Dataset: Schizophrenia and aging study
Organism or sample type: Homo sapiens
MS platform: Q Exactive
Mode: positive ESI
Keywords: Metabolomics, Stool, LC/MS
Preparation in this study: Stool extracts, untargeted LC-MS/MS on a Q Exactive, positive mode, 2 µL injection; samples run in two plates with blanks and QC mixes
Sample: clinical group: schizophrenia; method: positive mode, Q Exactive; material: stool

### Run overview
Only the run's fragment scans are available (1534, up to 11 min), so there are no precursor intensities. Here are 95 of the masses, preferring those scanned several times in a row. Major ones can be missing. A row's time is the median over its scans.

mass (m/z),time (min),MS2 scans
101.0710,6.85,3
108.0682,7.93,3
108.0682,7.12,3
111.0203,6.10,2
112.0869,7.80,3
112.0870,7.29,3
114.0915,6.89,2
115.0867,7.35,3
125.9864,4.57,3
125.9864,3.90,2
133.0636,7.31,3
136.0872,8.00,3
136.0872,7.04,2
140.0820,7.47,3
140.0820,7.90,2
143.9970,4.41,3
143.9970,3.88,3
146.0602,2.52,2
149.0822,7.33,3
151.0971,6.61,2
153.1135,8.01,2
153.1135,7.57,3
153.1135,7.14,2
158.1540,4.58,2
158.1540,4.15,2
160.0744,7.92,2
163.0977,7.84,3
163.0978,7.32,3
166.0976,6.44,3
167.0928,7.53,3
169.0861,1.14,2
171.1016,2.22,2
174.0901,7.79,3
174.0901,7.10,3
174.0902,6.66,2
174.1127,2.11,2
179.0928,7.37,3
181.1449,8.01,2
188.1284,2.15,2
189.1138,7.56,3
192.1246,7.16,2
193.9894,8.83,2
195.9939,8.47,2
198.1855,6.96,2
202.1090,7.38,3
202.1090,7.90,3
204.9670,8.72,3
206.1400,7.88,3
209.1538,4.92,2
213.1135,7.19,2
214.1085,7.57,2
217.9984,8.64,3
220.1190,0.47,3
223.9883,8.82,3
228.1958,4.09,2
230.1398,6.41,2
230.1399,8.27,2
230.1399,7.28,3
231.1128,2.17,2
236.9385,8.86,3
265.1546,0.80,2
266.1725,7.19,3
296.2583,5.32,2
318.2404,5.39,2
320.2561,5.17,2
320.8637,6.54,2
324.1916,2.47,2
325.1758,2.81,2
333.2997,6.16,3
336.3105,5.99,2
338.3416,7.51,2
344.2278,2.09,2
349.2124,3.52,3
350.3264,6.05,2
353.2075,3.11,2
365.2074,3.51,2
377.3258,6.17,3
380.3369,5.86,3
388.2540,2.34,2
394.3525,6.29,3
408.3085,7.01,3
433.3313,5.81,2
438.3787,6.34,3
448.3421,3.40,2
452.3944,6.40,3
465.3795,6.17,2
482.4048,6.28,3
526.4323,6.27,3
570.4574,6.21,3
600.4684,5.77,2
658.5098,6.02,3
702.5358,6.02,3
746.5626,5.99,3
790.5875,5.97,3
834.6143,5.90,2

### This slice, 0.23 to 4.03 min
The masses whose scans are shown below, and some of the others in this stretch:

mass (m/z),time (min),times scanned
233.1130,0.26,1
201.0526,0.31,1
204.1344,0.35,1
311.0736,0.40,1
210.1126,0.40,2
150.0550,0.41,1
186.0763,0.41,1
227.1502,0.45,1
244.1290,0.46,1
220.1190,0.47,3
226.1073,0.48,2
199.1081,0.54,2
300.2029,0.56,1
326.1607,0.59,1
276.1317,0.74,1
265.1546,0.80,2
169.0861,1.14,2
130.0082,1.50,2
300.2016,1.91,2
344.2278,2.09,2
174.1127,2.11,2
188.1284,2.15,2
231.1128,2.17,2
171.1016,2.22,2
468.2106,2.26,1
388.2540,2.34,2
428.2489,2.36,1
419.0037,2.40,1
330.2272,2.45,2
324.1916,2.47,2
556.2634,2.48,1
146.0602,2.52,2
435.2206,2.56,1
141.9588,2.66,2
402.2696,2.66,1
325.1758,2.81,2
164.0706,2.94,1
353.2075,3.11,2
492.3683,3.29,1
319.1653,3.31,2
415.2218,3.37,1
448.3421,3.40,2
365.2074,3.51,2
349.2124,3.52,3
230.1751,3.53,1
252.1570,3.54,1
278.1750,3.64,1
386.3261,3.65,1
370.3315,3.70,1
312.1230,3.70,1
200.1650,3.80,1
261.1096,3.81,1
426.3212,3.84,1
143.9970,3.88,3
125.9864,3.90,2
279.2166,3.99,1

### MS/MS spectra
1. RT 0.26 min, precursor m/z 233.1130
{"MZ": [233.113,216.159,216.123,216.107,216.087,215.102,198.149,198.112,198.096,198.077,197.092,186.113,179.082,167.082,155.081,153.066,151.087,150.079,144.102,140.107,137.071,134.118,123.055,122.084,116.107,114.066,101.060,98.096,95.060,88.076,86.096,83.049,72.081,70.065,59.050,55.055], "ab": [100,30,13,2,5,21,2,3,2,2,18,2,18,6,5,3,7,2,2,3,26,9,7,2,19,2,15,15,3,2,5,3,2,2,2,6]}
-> Ion C9H17N2O5+, likely [M+H]+ of C9H16N2O5; structure open. (p = 0.76).
Peak assignments: 55.055 = C4H7+; 59.050 = C3H7O+; 70.065 = C4H8N+; 72.081 = C4H10N+; 83.049 = C5H7O+; 86.096 = C5H12N+; 88.076 = C4H10NO+; 95.060 = C5H7N2+; 98.096 = C6H12N+; 101.060 = C5H9O2+; 116.107 = C6H14NO+; 123.055 = C6H7N2O+; 134.118 = C6H16NO2+ (C3HNO3 lost); 137.071 = C7H9N2O+; 140.107 = C8H14NO+ (CH3NO4 lost); 144.102 = C7H14NO2+ (C2H3NO3 lost); 151.087 = C8H11N2O+; 153.066 = C7H9N2O2+; 155.081 = C7H11N2O2+ (C2H6O3 lost); 167.082 = C8H11N2O2+; 179.082 = C9H11N2O2+ (3 H2O lost); 197.092 = C9H13N2O3+ (2 H2O lost); 198.077 = C9H12NO4+ (H2O + NH3 lost); 215.102 = C9H15N2O4+ (H2O lost); 216.087 = C9H14NO5+ (NH3 lost); 233.113 = C9H17N2O5+ (precursor)
Candidates for C9H16N2O5 [M+H]+, with the chance of each: CC(O)c1ncc(C(O)C(O)C(O)CO)[nH]1 (0.26); other (0.74)

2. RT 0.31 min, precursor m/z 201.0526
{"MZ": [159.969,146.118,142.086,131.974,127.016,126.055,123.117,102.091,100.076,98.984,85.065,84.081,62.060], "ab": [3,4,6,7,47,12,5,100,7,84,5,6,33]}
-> Ion formula probably C10H10NaO3+. Another ion of the same compound would help confirm this. Much of the strong signal is not assigned to this ion.

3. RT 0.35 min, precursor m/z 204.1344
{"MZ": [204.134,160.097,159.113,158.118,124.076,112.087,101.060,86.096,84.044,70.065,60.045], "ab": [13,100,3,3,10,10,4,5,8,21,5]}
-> Ion formula probably C8H18N3O3+. (p = 0.82). Class: Carboxylic acids and derivatives.
Peak assignments: 60.045 = C2H6NO+; 70.065 = C4H8N+; 84.044 = C4H6NO+; 86.096 = C5H12N+; 101.060 = C5H9O2+; 112.087 = C5H10N3+ (C3H8O3 lost); 124.076 = C7H10NO+; 160.097 = C7H14NO3+ (CH4N2 lost); 204.134 = C8H18N3O3+ (precursor)

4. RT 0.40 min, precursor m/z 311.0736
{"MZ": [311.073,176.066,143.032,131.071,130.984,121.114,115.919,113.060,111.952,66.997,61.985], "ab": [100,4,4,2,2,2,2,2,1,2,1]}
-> Ion formula probably C12H16NaO8+.

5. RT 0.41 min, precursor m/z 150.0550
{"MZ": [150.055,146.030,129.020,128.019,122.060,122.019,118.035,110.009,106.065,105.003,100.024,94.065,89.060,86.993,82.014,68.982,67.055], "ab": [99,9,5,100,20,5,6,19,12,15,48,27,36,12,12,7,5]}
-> Ion formula probably C8H8NO2+. Much of the strong signal is not assigned to this ion.

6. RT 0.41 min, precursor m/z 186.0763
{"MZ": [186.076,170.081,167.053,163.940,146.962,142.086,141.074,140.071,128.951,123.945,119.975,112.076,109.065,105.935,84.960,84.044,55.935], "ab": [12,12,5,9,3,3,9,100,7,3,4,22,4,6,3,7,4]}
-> Ion formula C8H12NO4+; adduct and structure open. A better scan would help confirm this. (p = 0.98).
Peak assignments: 84.044 = C4H6NO+; 109.065 = C7H9O+ (CH3NO3 lost); 112.076 = C6H10NO+ (C2H2O3 lost); 140.071 = C7H10NO2+ (CH2O2 lost); 186.076 = C8H12NO4+ (precursor)
Candidates for C8H11NO4 [M+H]+, with the chance of each: 1-(2-oxopropanoyl)pyrrolidine-2-carboxylic acid, CC(=O)C(=O)N1CCCC1C(=O)O (0.21); other (0.79)

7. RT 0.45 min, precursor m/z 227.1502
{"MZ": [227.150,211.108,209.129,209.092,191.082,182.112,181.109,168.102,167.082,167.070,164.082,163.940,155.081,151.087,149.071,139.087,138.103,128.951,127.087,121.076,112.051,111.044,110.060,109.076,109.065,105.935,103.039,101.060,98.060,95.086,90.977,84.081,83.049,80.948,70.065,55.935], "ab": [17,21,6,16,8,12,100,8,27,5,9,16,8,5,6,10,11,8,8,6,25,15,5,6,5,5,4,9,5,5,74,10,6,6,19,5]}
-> Ion formula probably C10H19N4O2+. Another ion of the same compound would help confirm this. (p = 0.89).
Peak assignments: 70.065 = C4H8N+; 83.049 = C5H7O+; 84.081 = C5H10N+; 95.086 = C7H11+; 98.060 = C5H8NO+; 101.060 = C5H9O2+; 109.065 = C7H9O+; 109.076 = C6H9N2+; 110.060 = C6H8NO+; 111.044 = C6H7O2+; 112.051 = C4H6N3O+; 121.076 = C7H9N2+; 127.087 = C6H11N2O+; 138.103 = C7H12N3+ (C3H7NO2 lost); 139.087 = C7H11N2O+ (C3H8N2O lost); 149.071 = C8H9N2O+; 151.087 = C8H11N2O+ (C2H8N2O lost); 155.081 = C7H11N2O2+ (C3H8N2 lost); 164.082 = C8H10N3O+; 167.082 = C8H11N2O2+ (C2H8N2 lost); 168.102 = C9H14NO2+ (CH5N3 lost); 181.109 = C8H13N4O+ (C2H6O lost); 227.150 = C10H19N4O2+ (precursor)

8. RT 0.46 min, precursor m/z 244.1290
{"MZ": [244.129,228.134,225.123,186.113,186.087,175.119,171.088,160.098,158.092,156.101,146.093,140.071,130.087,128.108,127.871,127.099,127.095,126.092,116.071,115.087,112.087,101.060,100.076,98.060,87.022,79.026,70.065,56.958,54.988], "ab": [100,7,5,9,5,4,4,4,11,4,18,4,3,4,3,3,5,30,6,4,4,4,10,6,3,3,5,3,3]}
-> Ion formula probably C10H18N3O4+. (p = 0.70).
Peak assignments: 70.065 = C4H8N+; 98.060 = C5H8NO+; 100.076 = C5H10NO+; 101.060 = C5H9O2+; 112.087 = C5H10N3+; 115.087 = C5H11N2O+; 116.071 = C5H10NO2+; 126.092 = C7H12NO+; 128.108 = C7H14NO+; 130.087 = C6H12NO2+; 140.071 = C7H10NO2+; 146.093 = C5H12N3O2+ (C5H6O2 lost); 156.101 = C8H14NO2+ (C2H4N2O2 lost); 158.092 = C6H12N3O2+ (C4H6O2 lost); 160.098 = C7H14NO3+ (C3H4N2O lost); 186.087 = C7H12N3O3+ (C3H6O lost); 186.113 = C9H16NO3+ (CH2N2O lost); 244.129 = C10H18N3O4+ (precursor)
Candidates for C10H17N3O4 [M+H]+, with the chance of each: CC(=O)NN1CC(CN2CCOCC2)OC1=O (in silico) (0.11); other (0.89)

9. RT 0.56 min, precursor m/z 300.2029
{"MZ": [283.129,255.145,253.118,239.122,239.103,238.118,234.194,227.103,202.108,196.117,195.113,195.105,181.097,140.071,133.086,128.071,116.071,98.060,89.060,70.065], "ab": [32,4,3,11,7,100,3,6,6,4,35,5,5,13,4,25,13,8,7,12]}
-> Ion formula probably C13H26N5O3+. Another ion of the same compound would help confirm this. Much of the strong signal is not assigned to this ion.

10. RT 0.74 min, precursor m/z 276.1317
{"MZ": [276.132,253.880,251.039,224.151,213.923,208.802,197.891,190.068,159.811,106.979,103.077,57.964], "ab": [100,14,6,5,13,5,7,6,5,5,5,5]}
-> Ion formula C12H19N3NaO3+; adduct and structure open. Another ion of the same compound would help confirm this.

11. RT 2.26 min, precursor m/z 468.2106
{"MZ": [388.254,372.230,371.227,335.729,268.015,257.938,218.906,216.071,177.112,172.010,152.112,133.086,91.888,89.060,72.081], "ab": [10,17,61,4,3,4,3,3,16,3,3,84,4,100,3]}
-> [M+NH4]+ of C16H34O12S; best candidate, uncertain: O=S(=O)(O)OCCOCCOCCOCCOCCOCCOCCOCCO. (p = 0.64). Class: Organic sulfuric acids and derivatives.
Peak assignments: 89.060 = C4H9O2+; 133.086 = C6H13O3+; 177.112 = C8H17O4+; 371.227 = C16H35O9+ (H3NO3S lost)
Candidates for C16H34O12S [M+NH4]+, with the chance of each: O=S(=O)(O)OCCOCCOCCOCCOCCOCCOCCOCCO (0.64); other (0.36)

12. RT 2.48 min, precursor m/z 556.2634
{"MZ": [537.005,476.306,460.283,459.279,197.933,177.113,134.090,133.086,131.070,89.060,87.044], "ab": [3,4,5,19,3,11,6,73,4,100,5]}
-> [M+NH4]+ of C20H42O14S; best candidate, uncertain: O=S(=O)(O)OCCOCCOCCOCCOCCOCCOCCOCCOCCOCCO. (p = 0.63). Class: Organic sulfuric acids and derivatives.
Peak assignments: 87.044 = C4H7O2+; 89.060 = C4H9O2+; 133.086 = C6H13O3+; 177.113 = C8H17O4+; 459.279 = C20H43O11+ (H3NO3S lost)
Candidates for C20H42O14S [M+NH4]+, with the chance of each: O=S(=O)(O)OCCOCCOCCOCCOCCOCCOCCOCCOCCOCCO (0.63); other (0.37)

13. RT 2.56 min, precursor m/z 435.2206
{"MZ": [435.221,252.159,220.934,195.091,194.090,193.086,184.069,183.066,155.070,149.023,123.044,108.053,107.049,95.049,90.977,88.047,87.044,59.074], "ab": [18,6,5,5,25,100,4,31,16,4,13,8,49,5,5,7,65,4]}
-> Fragments with one fitting formula: 155.070 C8H11O3+, 123.044 C7H7O2+, 107.049 C7H7O+, 87.044 C4H7O2+. No confident formula. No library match.

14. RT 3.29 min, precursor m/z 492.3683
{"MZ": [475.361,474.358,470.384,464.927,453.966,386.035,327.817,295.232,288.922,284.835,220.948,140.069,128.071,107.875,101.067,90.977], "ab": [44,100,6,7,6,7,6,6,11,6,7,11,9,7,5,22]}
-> Ion formula C29H50NO5+; adduct and structure open. A better scan would help confirm this. (p = 0.93).
Peak assignments: 128.071 = C6H10NO2+; 474.358 = C29H48NO4+ (H2O lost)

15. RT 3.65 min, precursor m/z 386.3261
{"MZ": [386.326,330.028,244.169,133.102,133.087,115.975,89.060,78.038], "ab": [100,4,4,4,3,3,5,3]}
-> Ion formula probably C22H44NO4+.

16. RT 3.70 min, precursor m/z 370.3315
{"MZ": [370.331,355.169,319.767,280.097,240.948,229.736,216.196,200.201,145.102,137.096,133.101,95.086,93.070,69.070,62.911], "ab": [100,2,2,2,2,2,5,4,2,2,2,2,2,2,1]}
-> Ion formula C22H44NO3+; adduct and structure open. (p = 0.96).
Peak assignments: 69.070 = C5H9+; 93.070 = C7H9+; 95.086 = C7H11+; 133.101 = C10H13+; 137.096 = C9H13O+; 145.102 = C11H13+; 200.201 = C12H26NO+; 216.196 = C12H26NO2+; 370.331 = C22H44NO3+ (precursor)

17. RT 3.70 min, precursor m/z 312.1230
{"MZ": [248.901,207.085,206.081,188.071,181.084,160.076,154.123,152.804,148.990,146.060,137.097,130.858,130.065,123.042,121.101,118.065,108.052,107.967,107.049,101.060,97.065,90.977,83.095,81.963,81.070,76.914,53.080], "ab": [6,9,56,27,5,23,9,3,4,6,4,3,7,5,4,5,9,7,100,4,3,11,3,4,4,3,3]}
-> Ion C18H18NO4+, likely [M+H]+ of C18H17NO4; structure open. (p = 0.91). Class: Indoles and derivatives.
Peak assignments: 107.049 = C7H7O+; 118.065 = C8H8N+; 121.101 = C9H13+; 130.065 = C9H8N+; 146.060 = C9H8NO+; 160.076 = C10H10NO+; 188.071 = C11H10NO2+; 206.081 = C11H12NO3+

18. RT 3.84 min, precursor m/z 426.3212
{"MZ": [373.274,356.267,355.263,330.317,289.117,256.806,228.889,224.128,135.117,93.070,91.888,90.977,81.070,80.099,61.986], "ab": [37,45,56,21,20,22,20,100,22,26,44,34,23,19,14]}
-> Ion formula C24H44NO5+; adduct and structure open. (p = 0.94). Class: Steroids and steroid derivatives.
Peak assignments: 81.070 = C6H9+; 93.070 = C7H9+; 135.117 = C10H15+; 224.128 = C12H18NO3+; 355.263 = C24H35O2+; 373.274 = C24H37O3+ (2 H2O + NH3 lost)

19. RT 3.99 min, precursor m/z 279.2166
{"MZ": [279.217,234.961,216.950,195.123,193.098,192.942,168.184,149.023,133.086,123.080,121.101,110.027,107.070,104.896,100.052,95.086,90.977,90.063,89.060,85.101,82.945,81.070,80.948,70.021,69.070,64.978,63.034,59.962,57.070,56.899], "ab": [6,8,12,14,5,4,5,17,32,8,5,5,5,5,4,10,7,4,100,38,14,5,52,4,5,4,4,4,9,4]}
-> Ion C14H31O5+, likely [M+H]+ of C14H30O5; structure open. (p = 0.97). Class: Organooxygen compounds.
Peak assignments: 57.070 = C4H9+; 69.070 = C5H9+; 81.070 = C6H9+; 85.101 = C6H13+; 89.060 = C4H9O2+; 95.086 = C7H11+; 107.070 = C4H11O3+; 121.101 = C9H13+; 123.080 = C8H11O+; 133.086 = C6H13O3+; 195.123 = C8H19O5+ (C6H12 lost); 279.217 = C14H31O5+ (precursor)
Candidates for C14H30O5 [M+H]+, with the chance of each: 2-[2-[2-(2-hexoxyethoxy)ethoxy]ethoxy]ethanol, CCCCCCOCCOCCOCCOCCO (in silico) (0.08); 2-[2-[2-[2-(4-methylpentoxy)ethoxy]ethoxy]ethoxy]ethanol, CC(C)CCCOCCOCCOCCOCCO (0.08); 2-[2-[2-[2-(3-methylpentoxy)ethoxy]ethoxy]ethoxy]ethanol, CCC(C)CCOCCOCCOCCOCCO (0.03); other (0.81)

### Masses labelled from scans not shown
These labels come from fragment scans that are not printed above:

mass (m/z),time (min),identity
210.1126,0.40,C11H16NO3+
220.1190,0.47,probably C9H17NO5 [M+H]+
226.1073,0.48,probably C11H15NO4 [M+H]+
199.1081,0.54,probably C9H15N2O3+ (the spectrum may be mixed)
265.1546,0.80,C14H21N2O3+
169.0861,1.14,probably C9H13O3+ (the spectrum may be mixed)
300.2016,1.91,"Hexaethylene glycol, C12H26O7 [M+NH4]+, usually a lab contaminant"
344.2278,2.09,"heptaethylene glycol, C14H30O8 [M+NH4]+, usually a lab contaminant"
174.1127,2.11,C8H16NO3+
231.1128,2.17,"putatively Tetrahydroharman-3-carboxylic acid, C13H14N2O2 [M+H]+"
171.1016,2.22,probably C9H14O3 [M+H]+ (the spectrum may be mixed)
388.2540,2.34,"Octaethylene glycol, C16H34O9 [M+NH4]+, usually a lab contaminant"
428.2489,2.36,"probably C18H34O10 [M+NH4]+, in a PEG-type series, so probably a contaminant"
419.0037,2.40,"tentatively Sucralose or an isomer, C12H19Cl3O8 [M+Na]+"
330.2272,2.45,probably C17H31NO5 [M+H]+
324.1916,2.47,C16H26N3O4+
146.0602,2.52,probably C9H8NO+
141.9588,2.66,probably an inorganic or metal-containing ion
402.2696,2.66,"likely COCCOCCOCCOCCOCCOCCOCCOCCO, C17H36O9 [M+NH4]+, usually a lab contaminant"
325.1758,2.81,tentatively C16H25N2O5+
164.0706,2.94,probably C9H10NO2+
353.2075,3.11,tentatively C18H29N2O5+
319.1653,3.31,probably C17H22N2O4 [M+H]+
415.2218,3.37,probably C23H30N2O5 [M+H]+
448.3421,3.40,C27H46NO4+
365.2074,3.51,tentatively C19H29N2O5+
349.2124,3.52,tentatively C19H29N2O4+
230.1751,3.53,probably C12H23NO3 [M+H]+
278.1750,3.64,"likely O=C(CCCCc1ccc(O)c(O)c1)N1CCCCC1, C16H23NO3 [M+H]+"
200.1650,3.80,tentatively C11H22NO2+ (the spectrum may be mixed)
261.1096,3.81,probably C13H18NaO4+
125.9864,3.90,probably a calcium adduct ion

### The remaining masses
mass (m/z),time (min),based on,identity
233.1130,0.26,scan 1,probably C9H16N2O5 [M+H]+
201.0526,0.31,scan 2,tentatively C10H10NaO3+ (the spectrum may be mixed)
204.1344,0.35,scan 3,tentatively C8H18N3O3+
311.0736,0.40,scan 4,tentatively C12H16NaO8+
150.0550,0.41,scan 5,tentatively C8H8NO2+ (the spectrum may be mixed)
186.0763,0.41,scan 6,probably C8H12NO4+
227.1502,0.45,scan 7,tentatively C10H19N4O2+
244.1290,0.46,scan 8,tentatively C10H18N3O4+
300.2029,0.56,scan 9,tentatively C13H26N5O3+ (the spectrum may be mixed)
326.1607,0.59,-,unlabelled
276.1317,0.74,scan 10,probably C12H19N3NaO3+
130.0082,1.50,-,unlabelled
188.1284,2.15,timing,probably [M+NH4]+ of the molecule that gives 171.1016 (C9H14O3)
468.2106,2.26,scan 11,"tentatively O=S(=O)(O)OCCOCCOCCOCCOCCOCCOCCOCCO, C16H34O12S [M+NH4]+, usually a lab contaminant"
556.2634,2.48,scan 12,"tentatively O=S(=O)(O)OCCOCCOCCOCCOCCOCCOCCOCCOCCOCCO, C20H42O14S [M+NH4]+, usually a lab contaminant"
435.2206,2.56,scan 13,unlabelled
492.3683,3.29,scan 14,probably C29H50NO5+
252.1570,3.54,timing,probably [M+Na]+ of the molecule that gives 230.1751 (C12H23NO3)
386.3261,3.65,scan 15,tentatively C22H44NO4+
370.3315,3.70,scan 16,C22H44NO3+
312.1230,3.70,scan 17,probably C18H17NO4 [M+H]+
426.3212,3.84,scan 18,C24H44NO5+
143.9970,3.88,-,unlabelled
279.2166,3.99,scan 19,probably C14H30O5 [M+H]+

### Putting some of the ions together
- At 2.22 min, 2 masses probably come from one molecule, C9H14O3: 171.1016 [M+H]+ and 188.1284 [M+NH4]+.
- At 3.53 min, 2 masses probably come from one molecule, C12H23NO3: 230.1751 [M+H]+ and 252.1570 [M+Na]+.